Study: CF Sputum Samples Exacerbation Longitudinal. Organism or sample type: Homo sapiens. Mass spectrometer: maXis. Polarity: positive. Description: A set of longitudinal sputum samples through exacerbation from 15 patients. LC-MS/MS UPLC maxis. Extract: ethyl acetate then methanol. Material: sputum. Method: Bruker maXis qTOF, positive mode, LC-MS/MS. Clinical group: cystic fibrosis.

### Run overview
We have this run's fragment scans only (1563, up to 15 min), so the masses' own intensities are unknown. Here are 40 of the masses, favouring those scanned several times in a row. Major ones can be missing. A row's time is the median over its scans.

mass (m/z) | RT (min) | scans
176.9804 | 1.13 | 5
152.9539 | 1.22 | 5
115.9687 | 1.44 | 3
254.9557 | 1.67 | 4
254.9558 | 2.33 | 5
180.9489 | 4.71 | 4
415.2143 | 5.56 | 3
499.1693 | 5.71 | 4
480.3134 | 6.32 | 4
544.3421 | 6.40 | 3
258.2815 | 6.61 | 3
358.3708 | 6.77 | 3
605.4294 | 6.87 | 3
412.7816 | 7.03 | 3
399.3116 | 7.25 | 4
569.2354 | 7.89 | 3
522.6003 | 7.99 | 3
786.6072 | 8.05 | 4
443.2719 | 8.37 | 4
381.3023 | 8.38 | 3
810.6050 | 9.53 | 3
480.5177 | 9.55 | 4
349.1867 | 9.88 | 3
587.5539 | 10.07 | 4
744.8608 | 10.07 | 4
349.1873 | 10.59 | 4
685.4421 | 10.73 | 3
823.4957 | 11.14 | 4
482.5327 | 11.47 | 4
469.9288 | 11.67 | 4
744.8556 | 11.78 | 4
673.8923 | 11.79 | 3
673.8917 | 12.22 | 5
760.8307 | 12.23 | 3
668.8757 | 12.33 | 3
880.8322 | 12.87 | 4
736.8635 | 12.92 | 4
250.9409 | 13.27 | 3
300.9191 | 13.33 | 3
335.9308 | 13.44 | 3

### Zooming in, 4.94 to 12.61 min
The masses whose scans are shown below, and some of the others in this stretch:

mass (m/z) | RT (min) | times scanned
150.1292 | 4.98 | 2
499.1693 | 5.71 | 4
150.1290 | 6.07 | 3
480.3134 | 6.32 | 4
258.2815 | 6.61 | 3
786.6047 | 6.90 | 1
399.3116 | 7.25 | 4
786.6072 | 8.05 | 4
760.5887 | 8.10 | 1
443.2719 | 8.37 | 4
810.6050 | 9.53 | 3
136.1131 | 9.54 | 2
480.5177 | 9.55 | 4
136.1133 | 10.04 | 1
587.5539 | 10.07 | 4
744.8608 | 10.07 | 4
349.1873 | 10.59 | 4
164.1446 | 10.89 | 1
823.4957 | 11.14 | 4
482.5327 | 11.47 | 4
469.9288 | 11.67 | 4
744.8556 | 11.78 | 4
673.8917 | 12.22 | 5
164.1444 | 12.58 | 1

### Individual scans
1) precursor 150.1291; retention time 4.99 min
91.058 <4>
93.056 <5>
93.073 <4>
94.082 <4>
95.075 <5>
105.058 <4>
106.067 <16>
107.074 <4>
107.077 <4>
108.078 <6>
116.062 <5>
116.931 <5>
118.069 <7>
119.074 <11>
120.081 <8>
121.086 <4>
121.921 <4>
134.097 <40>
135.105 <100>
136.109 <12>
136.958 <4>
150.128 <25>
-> Composition C10H16N+; not identified further.

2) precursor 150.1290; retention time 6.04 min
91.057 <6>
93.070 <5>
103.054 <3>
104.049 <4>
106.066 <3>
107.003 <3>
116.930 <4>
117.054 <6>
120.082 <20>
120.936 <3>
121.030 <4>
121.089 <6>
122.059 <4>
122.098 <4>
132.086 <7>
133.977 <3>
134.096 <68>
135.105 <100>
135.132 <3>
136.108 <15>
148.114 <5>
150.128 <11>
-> Composition C10H16N+; not identified further. Likely class: Pyridines and derivatives.

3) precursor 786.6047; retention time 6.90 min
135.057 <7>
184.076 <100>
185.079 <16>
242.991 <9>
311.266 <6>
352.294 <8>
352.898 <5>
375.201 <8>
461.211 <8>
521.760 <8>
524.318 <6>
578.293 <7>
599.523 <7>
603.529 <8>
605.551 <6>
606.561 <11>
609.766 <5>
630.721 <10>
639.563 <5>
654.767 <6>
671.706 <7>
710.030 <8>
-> Composition C44H85NO8P+; not identified further.

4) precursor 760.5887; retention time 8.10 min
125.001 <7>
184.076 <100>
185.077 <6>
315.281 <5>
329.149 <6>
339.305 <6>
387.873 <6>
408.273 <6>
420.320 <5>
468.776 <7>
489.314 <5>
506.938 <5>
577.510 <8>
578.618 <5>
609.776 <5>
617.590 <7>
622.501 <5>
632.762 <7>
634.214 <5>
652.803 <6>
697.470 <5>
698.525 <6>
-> Lipid PC 34:1 (C42H82NO8P, [M+H]+); chains and positions are not fixed.

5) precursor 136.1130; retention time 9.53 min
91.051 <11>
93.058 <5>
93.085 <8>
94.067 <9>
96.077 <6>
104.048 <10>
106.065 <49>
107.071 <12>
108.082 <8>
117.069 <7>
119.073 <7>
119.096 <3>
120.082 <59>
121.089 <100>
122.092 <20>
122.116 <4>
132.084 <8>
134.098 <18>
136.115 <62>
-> Composition C9H14N+; not identified further. Likely class: Pyridines and derivatives.

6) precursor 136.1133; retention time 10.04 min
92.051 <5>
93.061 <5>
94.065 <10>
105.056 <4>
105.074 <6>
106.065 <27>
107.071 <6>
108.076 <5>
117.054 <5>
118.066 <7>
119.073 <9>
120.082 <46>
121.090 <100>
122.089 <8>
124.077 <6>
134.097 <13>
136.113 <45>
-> Composition C9H14N+; not identified further. Likely class: Pyridines and derivatives.

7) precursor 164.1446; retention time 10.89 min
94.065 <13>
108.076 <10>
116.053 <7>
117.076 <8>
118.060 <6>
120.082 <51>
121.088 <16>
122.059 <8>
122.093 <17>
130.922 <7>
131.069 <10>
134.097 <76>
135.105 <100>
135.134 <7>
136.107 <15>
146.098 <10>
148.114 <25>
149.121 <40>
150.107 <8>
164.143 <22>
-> C11H18N+; most likely C11H17N as [M+H]+. No structure assigned. Likely class: Pyridines and derivatives.

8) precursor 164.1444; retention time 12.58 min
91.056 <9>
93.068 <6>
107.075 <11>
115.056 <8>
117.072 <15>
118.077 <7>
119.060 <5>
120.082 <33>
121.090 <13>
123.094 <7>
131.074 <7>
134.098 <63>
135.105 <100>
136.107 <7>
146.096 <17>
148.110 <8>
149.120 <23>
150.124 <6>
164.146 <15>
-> C11H18N+; most likely C11H17N as [M+H]+. No structure assigned. Likely class: Pyridines and derivatives.

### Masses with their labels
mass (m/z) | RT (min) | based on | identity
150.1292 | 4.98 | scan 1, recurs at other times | C10H16N+ (perhaps background, or a peak's tail)
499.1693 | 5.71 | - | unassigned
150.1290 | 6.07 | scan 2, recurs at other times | C10H16N+ (perhaps background, or a peak's tail)
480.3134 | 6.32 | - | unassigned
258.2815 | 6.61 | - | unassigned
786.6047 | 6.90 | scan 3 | C44H85NO8P+
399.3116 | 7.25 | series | probably a PEG-type polymer or detergent, in a series 44.026 Da apart in neutral mass
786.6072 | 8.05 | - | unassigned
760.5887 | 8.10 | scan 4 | PC 34:1, C42H82NO8P [M+H]+
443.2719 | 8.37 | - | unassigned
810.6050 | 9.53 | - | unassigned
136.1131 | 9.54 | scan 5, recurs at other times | C9H14N+ (perhaps background, or a peak's tail)
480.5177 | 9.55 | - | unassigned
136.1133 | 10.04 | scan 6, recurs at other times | C9H14N+ (perhaps background, or a peak's tail)
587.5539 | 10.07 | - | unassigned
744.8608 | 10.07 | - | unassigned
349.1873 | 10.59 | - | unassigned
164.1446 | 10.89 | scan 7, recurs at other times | probably C11H17N [M+H]+ (perhaps background, or a peak's tail)
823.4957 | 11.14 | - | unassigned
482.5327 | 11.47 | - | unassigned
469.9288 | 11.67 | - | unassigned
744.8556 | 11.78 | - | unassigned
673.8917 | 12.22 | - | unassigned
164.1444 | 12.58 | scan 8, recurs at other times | probably C11H17N [M+H]+ (perhaps background, or a peak's tail)